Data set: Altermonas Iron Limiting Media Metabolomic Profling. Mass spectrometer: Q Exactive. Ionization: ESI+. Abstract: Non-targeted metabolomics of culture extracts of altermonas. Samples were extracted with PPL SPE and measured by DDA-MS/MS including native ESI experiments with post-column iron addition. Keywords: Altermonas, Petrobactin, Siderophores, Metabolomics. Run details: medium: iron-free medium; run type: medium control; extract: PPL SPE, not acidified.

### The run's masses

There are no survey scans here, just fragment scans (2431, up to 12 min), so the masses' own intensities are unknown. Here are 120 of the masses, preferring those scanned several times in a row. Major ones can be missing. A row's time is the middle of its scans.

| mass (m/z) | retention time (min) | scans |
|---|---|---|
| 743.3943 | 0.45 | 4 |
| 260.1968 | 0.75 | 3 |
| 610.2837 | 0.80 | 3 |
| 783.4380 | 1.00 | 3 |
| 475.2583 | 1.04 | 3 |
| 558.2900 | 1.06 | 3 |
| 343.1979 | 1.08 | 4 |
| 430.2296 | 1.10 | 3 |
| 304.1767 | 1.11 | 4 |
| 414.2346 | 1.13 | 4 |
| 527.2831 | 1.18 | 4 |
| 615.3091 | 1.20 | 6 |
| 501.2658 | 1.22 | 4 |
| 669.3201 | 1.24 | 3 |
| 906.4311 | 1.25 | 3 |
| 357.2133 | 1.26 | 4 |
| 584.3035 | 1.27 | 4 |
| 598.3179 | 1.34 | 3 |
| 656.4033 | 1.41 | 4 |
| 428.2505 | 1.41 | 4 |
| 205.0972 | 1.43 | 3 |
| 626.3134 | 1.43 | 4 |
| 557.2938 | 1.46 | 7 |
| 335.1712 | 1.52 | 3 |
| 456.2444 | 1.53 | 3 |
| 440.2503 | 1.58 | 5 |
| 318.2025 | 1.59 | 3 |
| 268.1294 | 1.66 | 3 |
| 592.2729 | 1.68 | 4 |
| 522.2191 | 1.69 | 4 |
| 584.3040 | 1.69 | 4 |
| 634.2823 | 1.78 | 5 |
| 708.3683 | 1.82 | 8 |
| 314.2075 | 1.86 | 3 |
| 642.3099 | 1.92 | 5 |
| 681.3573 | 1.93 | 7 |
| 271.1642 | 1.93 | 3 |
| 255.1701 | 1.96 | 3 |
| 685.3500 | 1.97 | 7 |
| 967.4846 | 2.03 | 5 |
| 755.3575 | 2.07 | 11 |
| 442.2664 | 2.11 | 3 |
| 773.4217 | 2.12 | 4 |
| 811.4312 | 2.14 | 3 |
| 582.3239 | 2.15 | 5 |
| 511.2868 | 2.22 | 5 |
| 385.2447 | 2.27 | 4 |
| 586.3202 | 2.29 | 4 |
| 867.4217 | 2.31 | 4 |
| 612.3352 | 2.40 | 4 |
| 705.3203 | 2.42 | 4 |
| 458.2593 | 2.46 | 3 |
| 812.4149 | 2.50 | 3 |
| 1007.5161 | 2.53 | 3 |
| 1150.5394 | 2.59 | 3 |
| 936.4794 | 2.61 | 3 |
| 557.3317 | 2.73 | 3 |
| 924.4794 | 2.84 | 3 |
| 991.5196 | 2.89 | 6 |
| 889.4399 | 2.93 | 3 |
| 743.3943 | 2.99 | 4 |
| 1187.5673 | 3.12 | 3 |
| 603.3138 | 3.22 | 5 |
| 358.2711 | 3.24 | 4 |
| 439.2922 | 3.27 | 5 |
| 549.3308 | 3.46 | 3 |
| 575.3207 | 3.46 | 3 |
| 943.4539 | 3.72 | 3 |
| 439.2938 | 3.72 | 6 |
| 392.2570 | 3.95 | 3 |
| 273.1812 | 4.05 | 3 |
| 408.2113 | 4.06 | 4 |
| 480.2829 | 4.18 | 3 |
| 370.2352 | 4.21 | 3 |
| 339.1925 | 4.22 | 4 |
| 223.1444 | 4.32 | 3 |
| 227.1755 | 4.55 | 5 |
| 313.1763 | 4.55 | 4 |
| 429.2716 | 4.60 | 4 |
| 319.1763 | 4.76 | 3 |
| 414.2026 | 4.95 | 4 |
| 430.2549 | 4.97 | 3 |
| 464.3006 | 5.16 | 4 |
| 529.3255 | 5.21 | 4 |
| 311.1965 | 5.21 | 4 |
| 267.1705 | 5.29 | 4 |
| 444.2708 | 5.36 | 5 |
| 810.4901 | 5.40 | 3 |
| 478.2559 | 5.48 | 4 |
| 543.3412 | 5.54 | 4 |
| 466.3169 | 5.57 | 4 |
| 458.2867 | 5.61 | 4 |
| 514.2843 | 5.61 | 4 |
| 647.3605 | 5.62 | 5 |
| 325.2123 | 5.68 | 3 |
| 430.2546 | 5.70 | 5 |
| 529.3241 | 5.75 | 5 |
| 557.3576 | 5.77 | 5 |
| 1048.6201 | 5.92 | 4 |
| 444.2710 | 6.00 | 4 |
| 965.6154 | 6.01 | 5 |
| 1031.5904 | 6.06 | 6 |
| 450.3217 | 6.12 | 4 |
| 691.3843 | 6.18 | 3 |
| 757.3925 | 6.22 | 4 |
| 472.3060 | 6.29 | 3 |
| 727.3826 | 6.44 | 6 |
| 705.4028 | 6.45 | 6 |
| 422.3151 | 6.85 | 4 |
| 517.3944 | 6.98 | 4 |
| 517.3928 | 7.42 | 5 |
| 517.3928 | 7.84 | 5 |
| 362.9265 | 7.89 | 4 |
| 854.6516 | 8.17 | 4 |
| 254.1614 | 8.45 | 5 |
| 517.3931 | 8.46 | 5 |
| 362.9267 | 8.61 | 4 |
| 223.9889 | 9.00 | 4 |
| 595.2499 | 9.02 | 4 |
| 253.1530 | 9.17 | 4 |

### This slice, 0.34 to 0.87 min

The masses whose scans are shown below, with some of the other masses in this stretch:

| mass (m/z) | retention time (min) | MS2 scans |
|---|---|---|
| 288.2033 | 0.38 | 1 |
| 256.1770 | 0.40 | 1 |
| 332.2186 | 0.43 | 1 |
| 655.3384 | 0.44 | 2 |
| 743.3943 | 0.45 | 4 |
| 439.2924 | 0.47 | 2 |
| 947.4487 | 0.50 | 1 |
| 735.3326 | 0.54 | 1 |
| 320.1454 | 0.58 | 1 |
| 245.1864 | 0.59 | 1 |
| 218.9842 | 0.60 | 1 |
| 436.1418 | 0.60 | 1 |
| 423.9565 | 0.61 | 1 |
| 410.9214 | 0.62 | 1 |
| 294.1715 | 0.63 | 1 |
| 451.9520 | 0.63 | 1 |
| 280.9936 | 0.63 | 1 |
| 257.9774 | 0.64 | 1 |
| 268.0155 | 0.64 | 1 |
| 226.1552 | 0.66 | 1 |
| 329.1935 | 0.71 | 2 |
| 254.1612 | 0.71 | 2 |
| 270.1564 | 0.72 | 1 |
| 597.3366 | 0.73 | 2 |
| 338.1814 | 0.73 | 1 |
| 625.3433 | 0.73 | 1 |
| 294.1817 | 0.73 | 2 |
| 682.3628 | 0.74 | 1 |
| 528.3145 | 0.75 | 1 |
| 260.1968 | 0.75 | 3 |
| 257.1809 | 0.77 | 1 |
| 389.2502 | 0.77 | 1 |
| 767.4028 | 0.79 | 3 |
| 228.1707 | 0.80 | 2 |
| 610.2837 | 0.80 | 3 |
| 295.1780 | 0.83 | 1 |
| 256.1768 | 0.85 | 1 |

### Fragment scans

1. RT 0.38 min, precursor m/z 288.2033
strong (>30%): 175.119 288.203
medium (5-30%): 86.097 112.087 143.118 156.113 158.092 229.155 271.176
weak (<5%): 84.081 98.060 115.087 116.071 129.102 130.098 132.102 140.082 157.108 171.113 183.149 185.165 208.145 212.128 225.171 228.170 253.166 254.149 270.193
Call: Tentative: isoleucylarginine (C12H25N5O3, [M+H]+), CCC(C)C(N)C(=O)NC(CCCN=C(N)N)C(=O)O, or a close isomer.

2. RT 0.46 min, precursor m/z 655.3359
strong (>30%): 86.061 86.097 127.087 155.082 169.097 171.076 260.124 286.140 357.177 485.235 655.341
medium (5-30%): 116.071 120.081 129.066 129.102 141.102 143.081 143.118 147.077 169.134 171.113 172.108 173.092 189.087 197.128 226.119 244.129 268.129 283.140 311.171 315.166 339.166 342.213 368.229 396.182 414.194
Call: By mass alone: 171.076 C7H11N2O3+, 155.082 C7H11N2O2+, 127.087 C6H11N2O+, 86.097 C5H12N+, 86.061 C4H8NO+. Commonly read as 86.097 (leucine or isoleucine immonium), though other structures fit. No confident formula. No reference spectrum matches.

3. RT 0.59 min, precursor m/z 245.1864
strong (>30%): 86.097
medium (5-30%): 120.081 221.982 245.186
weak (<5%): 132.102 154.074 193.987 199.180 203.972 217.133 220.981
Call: Likely formula C12H24N2O3 ([M+H]+, ion C12H25N2O3+). Likely class: Carboxylic acids and derivatives.
Possible structures for C12H24N2O3 [M+H]+ (probability): Isoleucylisoleucine, CCC(C)C(N)C(=O)NC(C(=O)O)C(C)CC (0.06) | Leucylleucine, CC(C)CC(N)C(=O)NC(CC(C)C)C(=O)O (0.05) | H-Leu-Ile-OH, CCC(C)C(NC(=O)C(N)CC(C)C)C(=O)O (0.05) | H-Ile-Leu-OH, CCC(C)C(N)C(=O)NC(CC(C)C)C(=O)O (0.04) | not listed (0.80)

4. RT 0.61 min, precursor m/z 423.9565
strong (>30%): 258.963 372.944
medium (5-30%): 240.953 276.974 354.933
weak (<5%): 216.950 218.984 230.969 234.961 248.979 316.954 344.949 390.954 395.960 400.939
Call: Reads as inorganic or metal-containing ion.

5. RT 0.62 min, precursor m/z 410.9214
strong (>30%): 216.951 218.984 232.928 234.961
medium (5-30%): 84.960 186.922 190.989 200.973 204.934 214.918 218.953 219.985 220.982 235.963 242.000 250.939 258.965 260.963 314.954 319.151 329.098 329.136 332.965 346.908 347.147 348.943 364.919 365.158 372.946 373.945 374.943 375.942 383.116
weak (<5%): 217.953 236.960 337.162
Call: Reads as inorganic or metal-containing ion.

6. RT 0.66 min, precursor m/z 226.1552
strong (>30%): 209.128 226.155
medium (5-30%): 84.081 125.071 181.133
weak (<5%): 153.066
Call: Composition C11H20N3O2+; not identified further.

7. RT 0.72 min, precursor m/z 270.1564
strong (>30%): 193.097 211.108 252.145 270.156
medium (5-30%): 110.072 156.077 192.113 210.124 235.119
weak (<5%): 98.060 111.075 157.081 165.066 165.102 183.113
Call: Likely formula C11H19N5O3 ([M+H]+, ion C11H20N5O3+).
Possible structures for C11H19N5O3 [M+H]+ (probability): N=C(N)NCCCC1NC(=O)C2(O)CCCN2C1=O (in silico) (0.16) | N=C(N)NCCCC1(O)NC(=O)C2CCCN2C1=O (in silico) (0.03) | not listed (0.81)

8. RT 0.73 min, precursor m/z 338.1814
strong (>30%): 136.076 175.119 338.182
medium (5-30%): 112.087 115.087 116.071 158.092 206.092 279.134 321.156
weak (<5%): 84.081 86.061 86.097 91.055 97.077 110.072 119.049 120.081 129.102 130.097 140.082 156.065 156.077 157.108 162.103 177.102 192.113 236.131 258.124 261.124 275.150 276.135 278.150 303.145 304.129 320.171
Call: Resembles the [M+H]+ spectrum of 2-(2-amino-3-phenylpropanamido)-5-carbamimidamidopentanoic acid (N=C(N)NCCCC(NC(=O)C(N)Cc1ccccc1)C(=O)O, m/z 322.1874); the precursor differs by +O. Formula C15H23N5O4, [M+H]+. The scaffold is a hypothesis.

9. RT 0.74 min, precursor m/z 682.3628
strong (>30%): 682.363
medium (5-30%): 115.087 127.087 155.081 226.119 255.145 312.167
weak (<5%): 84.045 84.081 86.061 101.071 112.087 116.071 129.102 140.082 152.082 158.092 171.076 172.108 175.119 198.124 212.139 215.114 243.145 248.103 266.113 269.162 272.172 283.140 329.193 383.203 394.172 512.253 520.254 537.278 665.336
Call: Losses from the precursor: NH3 to 665.336. By mass alone: 158.092 C6H12N3O2+, 155.081 C7H11N2O2+, 127.087 C6H11N2O+, 115.087 C5H11N2O+, 101.071 C4H9N2O+. No confident formula. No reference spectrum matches.

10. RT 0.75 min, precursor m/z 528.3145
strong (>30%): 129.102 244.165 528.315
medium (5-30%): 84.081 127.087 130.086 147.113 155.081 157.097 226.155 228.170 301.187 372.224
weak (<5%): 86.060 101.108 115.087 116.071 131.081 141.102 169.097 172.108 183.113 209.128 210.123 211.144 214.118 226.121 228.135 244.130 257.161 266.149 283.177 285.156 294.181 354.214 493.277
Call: Likely formula C23H41N7O7 ([M+H]+, ion C23H42N7O7+).

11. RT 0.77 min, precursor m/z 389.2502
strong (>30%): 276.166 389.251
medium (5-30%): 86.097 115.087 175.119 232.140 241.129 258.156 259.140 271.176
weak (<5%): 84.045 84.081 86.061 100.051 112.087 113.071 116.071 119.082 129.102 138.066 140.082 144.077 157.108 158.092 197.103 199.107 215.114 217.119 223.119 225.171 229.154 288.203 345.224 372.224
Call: Likely formula C16H32N6O5 ([M+H]+, ion C16H33N6O5+).

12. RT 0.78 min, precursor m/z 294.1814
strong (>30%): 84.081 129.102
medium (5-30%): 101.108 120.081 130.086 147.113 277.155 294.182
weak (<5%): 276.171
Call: [M+H]+ of C15H23N3O3; a weak lead is Lysylphenylalanine, NCCCCC(N)C(=O)NC(Cc1ccccc1)C(=O)O or something close to it.

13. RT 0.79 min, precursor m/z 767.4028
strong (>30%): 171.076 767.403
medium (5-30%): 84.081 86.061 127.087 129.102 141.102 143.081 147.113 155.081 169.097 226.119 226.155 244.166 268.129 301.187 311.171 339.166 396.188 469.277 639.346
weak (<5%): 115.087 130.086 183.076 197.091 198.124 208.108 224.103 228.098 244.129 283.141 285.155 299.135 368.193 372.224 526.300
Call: Ion formula probably C33H55N10O11+.

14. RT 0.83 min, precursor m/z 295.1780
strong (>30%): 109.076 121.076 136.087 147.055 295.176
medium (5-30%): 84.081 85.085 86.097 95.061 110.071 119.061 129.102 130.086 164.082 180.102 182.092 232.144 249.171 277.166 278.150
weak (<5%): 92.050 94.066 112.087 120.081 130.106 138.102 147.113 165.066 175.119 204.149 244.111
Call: Likely formula C14H22N4O3 ([M+H]+, ion C14H23N4O3+).

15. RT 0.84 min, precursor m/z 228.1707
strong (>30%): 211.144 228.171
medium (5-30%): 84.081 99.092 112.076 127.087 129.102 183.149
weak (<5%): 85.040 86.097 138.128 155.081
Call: Likely formula C11H21N3O2 ([M+H]+, ion C11H22N3O2+).
Possible structures for C11H21N3O2 [M+H]+ (probability): 3-(4-aminobutyl)-6-propan-2-ylpiperazine-2,5-dione, CC(C)C1NC(=O)C(CCCCN)NC1=O (in silico) (0.18) | not listed (0.82)

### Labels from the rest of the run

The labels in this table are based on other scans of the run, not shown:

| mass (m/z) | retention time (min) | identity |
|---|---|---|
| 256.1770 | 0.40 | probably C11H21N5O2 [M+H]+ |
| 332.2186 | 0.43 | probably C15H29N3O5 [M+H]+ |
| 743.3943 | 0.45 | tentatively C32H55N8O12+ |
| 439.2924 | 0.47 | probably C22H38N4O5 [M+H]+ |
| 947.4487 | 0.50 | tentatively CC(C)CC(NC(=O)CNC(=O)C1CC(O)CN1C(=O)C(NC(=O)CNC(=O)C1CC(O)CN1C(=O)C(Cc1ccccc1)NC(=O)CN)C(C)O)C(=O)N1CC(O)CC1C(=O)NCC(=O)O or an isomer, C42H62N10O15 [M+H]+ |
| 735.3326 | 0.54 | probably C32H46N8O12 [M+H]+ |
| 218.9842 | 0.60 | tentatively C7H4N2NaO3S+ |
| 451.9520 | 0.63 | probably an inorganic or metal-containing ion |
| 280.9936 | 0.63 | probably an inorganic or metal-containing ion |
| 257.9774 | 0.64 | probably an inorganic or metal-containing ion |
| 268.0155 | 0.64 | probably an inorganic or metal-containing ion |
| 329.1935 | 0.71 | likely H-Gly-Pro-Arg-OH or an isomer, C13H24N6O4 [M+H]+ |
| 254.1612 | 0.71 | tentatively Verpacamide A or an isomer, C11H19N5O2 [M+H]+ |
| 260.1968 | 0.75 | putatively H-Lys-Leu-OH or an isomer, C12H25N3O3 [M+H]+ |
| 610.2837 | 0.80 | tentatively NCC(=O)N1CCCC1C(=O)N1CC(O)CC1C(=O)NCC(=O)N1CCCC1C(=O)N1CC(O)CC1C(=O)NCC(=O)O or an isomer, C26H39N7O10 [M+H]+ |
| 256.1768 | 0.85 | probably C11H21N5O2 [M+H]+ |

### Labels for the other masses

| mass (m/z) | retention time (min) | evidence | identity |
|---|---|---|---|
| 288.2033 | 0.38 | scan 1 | tentatively isoleucylarginine or an isomer, C12H25N5O3 [M+H]+ |
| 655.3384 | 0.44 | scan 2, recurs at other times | unknown (perhaps background, or a peak's tail) |
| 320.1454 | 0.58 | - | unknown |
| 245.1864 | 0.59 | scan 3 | probably C12H24N2O3 [M+H]+ |
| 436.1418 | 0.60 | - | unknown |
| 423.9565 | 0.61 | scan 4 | probably an inorganic or metal-containing ion |
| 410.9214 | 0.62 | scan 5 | probably an inorganic or metal-containing ion |
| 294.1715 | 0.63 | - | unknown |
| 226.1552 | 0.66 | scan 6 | C11H20N3O2+ |
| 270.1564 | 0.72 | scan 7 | probably C11H19N5O3 [M+H]+ |
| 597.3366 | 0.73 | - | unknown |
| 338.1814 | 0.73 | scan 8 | probably C15H23N5O4 [M+H]+ |
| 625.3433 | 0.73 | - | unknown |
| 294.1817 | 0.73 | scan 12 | tentatively Lysylphenylalanine or an isomer, C15H23N3O3 [M+H]+ |
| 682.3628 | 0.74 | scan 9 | unknown |
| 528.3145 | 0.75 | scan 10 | probably C23H41N7O7 [M+H]+ |
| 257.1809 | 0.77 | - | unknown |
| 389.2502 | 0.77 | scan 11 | probably C16H32N6O5 [M+H]+ |
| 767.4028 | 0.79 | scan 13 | tentatively C33H55N10O11+ |
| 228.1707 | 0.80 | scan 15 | probably C11H21N3O2 [M+H]+ |
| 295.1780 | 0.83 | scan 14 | probably C14H22N4O3 [M+H]+ |